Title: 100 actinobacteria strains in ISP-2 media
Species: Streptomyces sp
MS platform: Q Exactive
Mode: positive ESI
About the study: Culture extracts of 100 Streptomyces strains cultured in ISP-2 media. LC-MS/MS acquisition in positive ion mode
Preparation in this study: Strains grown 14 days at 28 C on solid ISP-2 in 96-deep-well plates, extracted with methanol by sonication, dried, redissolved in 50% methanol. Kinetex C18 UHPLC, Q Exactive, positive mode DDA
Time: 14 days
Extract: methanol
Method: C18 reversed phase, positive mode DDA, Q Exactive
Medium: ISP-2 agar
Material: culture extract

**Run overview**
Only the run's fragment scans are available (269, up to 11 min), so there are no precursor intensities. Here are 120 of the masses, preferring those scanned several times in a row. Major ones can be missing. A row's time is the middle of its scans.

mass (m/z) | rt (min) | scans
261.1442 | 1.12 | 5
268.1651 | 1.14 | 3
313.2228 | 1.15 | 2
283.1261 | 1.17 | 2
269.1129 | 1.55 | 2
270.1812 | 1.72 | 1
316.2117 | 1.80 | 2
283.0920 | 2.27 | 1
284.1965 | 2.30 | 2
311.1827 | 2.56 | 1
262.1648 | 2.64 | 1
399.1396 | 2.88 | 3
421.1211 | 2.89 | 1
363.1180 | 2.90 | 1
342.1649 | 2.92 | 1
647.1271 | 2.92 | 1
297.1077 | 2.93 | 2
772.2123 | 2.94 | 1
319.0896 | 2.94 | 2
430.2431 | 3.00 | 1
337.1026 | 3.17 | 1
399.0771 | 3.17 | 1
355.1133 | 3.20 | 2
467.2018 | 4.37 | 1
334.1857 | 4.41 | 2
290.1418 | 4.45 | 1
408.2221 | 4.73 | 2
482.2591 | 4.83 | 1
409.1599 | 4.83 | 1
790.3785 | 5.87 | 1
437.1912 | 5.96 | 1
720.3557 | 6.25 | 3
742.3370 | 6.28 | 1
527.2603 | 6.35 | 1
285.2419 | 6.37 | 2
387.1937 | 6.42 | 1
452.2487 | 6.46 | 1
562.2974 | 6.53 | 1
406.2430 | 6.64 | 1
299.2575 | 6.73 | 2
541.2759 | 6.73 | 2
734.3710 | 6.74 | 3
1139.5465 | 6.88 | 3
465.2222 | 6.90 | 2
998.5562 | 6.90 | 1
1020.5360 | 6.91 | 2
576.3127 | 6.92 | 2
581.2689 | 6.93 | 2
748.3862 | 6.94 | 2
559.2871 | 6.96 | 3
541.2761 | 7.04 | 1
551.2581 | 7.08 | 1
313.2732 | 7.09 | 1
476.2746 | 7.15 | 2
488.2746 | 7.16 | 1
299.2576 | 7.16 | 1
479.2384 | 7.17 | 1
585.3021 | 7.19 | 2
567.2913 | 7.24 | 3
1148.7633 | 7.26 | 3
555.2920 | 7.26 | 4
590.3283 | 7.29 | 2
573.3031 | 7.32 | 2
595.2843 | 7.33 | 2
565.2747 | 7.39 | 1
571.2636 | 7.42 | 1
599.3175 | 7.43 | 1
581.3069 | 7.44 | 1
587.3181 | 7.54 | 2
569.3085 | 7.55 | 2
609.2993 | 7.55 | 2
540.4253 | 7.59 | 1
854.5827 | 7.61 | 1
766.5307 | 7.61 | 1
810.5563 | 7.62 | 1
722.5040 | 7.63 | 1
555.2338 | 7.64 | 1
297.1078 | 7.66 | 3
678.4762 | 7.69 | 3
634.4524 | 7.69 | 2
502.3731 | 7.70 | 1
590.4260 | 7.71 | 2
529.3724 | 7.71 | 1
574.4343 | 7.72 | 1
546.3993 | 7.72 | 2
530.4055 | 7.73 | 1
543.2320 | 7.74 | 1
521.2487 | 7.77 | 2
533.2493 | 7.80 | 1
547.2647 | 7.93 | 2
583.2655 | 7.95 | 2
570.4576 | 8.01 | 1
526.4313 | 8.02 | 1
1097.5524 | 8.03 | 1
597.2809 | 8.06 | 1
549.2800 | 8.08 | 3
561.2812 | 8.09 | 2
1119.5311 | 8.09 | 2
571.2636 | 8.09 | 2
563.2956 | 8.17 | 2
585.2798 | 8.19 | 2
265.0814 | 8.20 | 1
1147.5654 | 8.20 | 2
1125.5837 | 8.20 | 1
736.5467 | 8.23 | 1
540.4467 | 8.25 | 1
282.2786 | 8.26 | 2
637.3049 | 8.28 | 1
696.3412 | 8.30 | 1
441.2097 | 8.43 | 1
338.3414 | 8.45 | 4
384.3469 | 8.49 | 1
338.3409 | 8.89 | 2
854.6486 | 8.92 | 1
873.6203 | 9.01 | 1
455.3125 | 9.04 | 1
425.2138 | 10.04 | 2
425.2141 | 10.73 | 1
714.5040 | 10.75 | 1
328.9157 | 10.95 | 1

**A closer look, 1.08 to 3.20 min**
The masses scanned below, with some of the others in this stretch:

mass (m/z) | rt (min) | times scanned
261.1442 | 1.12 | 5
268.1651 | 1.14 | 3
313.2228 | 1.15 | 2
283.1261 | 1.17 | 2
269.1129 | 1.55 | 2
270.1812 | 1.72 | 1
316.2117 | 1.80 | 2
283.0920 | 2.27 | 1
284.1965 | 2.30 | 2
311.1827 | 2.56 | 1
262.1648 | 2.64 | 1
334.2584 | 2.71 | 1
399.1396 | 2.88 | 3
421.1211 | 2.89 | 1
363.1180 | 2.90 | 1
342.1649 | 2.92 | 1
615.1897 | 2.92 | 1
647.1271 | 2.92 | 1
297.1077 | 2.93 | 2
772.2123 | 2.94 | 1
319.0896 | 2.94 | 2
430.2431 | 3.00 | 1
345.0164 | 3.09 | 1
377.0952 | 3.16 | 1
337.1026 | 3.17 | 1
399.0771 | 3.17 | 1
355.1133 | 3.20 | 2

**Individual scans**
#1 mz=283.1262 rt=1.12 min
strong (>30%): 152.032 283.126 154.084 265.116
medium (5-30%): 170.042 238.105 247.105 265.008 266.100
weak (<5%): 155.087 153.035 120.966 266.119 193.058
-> Fragment formulas: 265.116 C11H18N2NaO4+, 154.084 C6H13NNaO2+, 152.032 C5H7NNaO3+. Tentatively gamma-Glutamylleucine, CC(C)CC(NC(=O)CCC(N)C(=O)O)C(=O)O or a related isomer (C11H20N2O5, [M+Na]+). Class: Carboxylic acids and derivatives.
Chance of each structure for C11H20N2O5 [M+Na]+:
gamma-Glutamylleucine, CC(C)CC(NC(=O)CCC(N)C(=O)O)C(=O)O 0.15
gamma-Glu-Ile, CCC(C)C(NC(=O)CCC(N)C(=O)O)C(=O)O 0.05
other 0.80

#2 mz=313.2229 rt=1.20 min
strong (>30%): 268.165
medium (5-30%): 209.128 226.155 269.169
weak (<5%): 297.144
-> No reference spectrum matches. Formula candidates: C15H29N4O3+ 0.40. Neutral losses: C2H7N to 268.165.

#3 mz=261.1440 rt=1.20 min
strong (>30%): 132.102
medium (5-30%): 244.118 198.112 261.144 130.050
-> Comes out with scan 1, and together they fit one molecule, C11H20N2O5, as [M+Na]+ there and [M+H]+ here. Peaks explained: 244.118 C11H18NO5+, 198.112 C10H16NO3+, 132.102 C6H14NO2+, 130.050 C5H8NO3+. Tentatively gamma-Glutamylleucine, CC(C)CC(NC(=O)CCC(N)C(=O)O)C(=O)O or a related isomer (C11H20N2O5, [M+H]+). Class: Carboxylic acids and derivatives.

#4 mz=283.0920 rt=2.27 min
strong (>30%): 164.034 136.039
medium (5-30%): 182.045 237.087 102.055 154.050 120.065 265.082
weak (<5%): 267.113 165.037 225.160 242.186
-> Fragment formulas: 182.045 C8H8NO4+, 164.034 C8H6NO3+, 136.039 C7H6NO2+. Tentatively N-(3-formamido-2-hydroxybenzoyl)-l-threonine, CC(O)C(NC(=O)c1cccc(NC=O)c1O)C(=O)O or a related isomer (C12H14N2O6, [M+H]+). Class: Benzene and substituted derivatives.
Chance of each structure for C12H14N2O6 [M+H]+:
N-(3-formamido-2-hydroxybenzoyl)-l-threonine, CC(O)C(NC(=O)c1cccc(NC=O)c1O)C(=O)O 0.39
COC(=O)C(CO)NC(=O)c1cccc(NC=O)c1O 0.05
CC(OC(=O)c1cccc(NC=O)c1O)C(N)C(=O)O (in silico) 0.04
other 0.52

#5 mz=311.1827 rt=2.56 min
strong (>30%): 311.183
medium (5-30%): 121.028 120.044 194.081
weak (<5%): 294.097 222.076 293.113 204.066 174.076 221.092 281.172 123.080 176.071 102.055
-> Ion formula probably C15H28NaO5+. Another ion of the same compound would help confirm this.

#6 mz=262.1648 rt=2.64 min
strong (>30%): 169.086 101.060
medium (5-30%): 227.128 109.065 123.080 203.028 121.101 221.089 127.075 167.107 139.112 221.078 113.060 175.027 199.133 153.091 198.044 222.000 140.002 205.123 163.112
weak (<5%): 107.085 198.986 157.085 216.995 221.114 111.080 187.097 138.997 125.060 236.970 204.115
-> Fragment formulas: 227.128 C12H19O4+, 169.086 C9H13O3+, 123.080 C8H11O+, 121.101 C9H13+, 109.065 C7H9O+, 101.060 C5H9O2+. Ion formula probably C12H24NO5+.

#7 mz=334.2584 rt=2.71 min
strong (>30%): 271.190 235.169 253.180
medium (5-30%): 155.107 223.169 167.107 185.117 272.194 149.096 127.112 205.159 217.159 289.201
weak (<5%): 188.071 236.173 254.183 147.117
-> C17H36NO5+; most likely C17H32O5 as [M+NH4]+. No structure assigned.

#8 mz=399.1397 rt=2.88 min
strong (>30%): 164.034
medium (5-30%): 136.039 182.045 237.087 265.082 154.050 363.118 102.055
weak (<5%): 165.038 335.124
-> Assigned product ions: 164.034 C8H6NO3+, 136.039 C7H6NO2+. C17H23N2O9+; most likely C17H22N2O9 as [M+H]+. No structure assigned.

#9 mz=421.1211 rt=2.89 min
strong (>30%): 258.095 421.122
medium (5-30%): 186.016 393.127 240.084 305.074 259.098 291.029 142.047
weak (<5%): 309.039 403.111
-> Appears at about the same time as scan 8, and the two masses fit one molecule, C17H22N2O9, as [M+H]+ there and [M+Na]+ here. So this ion is probably C17H22N2NaO9+.

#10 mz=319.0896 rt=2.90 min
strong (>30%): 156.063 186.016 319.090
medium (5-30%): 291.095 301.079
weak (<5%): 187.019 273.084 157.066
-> Peaks explained: 186.016 C8H5NNaO3+, 156.063 C5H11NNaO3+. [M+Na]+ of C13H16N2O6; best candidate, uncertain: COC(=O)C(NC(=O)c1cccc(NC=O)c1O)C(C)O. Class: Benzene and substituted derivatives.
Chance of each structure for C13H16N2O6 [M+Na]+:
COC(=O)C(NC(=O)c1cccc(NC=O)c1O)C(C)O 0.59
other 0.41

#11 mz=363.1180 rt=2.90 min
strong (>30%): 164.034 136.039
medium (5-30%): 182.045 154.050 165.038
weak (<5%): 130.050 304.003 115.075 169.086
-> Appears at about the same time as scan 8, and the two masses fit one molecule, C17H22N2O9, as [M+H]+ there and [M+H-2H2O]+ here. Without that clue: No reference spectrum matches. Formula candidates: C17H19N2O7+ 0.51. If right, neutral C17H18N2O7, [M+H]+. If C17H19N2O7+: assigned ions: 182.045 C8H8NO4+, 164.034 C8H6NO3+, 154.050 C7H8NO3+, 136.039 C7H6NO2+, 130.050 C5H8NO3+.

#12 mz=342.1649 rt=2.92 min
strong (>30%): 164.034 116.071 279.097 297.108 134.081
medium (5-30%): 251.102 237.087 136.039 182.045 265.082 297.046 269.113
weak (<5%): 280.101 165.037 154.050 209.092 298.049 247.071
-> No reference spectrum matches. Formula: undetermined. Neutral losses: C2H7N to 297.108, C3H9NO2 to 251.102. Small ions: 134.081 C5H12NO3+, 116.071 C5H10NO2+.

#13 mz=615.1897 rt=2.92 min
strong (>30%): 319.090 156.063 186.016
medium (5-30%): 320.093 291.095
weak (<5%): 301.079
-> Comes out with scan 10, and together they fit one molecule, C13H16N2O6, as [M+Na]+ there and [2M+Na]+ here. [2M+Na]+ of C13H16N2O6; best candidate, uncertain: COC(=O)C(NC(=O)c1cccc(NC=O)c1O)C(C)O. Class: Benzene and substituted derivatives. Another ion of the same compound would help confirm this.

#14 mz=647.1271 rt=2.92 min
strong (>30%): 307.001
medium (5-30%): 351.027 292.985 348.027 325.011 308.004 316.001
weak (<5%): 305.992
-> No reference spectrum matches. Formula: undetermined.

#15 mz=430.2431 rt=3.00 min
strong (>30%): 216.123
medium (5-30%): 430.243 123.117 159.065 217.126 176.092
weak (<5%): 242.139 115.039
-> Assigned ions: 216.123 C10H18NO4+, 159.065 C7H11O4+, 123.117 C9H15+. Likely COC(=O)CCC(=O)OCCN1C(C)(C)CC(OC(=O)CCC(=O)OC)CC1(C)C (C21H35NO8, [M+H]+). Class: Carboxylic acids and derivatives.
Chance of each structure for C21H35NO8 [M+H]+:
COC(=O)CCC(=O)OCCN1C(C)(C)CC(OC(=O)CCC(=O)OC)CC1(C)C 0.77
other 0.23

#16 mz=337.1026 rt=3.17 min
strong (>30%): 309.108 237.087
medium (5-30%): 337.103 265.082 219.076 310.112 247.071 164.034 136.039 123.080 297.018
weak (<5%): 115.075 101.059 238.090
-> Fragments: 309.108 C14H17N2O6+, 265.082 C12H13N2O5+, 247.071 C12H11N2O4+, 237.087 C11H13N2O4+, 219.076 C11H11N2O3+, 164.034 C8H6NO3+. Ion formula probably C15H17N2O7+.

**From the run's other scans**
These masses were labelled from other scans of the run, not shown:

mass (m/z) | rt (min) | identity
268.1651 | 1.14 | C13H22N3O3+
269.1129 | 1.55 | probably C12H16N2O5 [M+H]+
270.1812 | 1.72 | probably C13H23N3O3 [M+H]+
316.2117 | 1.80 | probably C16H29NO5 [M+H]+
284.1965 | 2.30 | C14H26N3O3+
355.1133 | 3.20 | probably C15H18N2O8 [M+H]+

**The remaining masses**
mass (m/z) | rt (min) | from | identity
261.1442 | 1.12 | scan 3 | tentatively gamma-Glutamylleucine or an isomer, C11H20N2O5 [M+H]+
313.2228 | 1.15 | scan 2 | unassigned
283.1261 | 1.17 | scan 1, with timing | probably [M+Na]+ of the molecule that gives 261.1442 (tentatively gamma-Glutamylleucine or an isomer)
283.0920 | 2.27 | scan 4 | tentatively N-(3-formamido-2-hydroxybenzoyl)-l-threonine or an isomer, C12H14N2O6 [M+H]+
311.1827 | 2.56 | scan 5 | tentatively C15H28NaO5+
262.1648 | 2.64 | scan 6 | tentatively C12H24NO5+
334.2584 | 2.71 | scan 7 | probably C17H32O5 [M+NH4]+
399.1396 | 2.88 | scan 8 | probably C17H22N2O9 [M+H]+
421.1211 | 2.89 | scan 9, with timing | probably [M+Na]+ of the molecule that gives 399.1396 (C17H22N2O9)
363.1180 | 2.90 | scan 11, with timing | probably [M+H-2H2O]+ of the molecule that gives 399.1396 (C17H22N2O9)
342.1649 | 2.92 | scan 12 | unassigned
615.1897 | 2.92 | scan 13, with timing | probably [2M+Na]+ of the molecule that gives 319.0896 (tentatively COC(=O)C(NC(=O)c1cccc(NC=O)c1O)C(C)O)
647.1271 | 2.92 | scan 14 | unassigned
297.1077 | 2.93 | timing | probably [M+H]+ of the molecule that gives 319.0896 (tentatively COC(=O)C(NC(=O)c1cccc(NC=O)c1O)C(C)O)
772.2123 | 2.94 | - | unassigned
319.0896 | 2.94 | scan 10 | tentatively COC(=O)C(NC(=O)c1cccc(NC=O)c1O)C(C)O, C13H16N2O6 [M+Na]+
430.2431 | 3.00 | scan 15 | likely COC(=O)CCC(=O)OCCN1C(C)(C)CC(OC(=O)CCC(=O)OC)CC1(C)C, C21H35NO8 [M+H]+, usually a lab contaminant
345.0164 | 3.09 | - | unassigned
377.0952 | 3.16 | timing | probably [M+Na]+ of the molecule that gives 355.1133 (C15H18N2O8)
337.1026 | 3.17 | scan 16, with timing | probably [M+H-H2O]+ of the molecule that gives 355.1133 (C15H18N2O8)
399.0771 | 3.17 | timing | probably [M+2Na-H]+ of the molecule that gives 355.1133 (C15H18N2O8)

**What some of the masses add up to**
- At 1.12 min, 2 masses probably come from one molecule, tentatively gamma-Glutamylleucine or an isomer (C11H20N2O5): 261.1442 [M+H]+ and 283.1261 [M+Na]+.
- At 2.88 min, 3 masses probably come from one molecule, C17H22N2O9: 399.1396 [M+H]+, 421.1211 [M+Na]+ and 363.1180 [M+H-2H2O]+.
- At 2.94 min, 3 masses probably come from one molecule, tentatively COC(=O)C(NC(=O)c1cccc(NC=O)c1O)C(C)O (C13H16N2O6): 319.0896 [M+Na]+, 297.1077 [M+H]+ and 615.1897 [2M+Na]+.
- At 3.20 min, 4 masses probably come from one molecule, C15H18N2O8: 355.1133 [M+H]+, 377.0952 [M+Na]+, 337.1026 [M+H-H2O]+ and 399.0771 [M+2Na-H]+.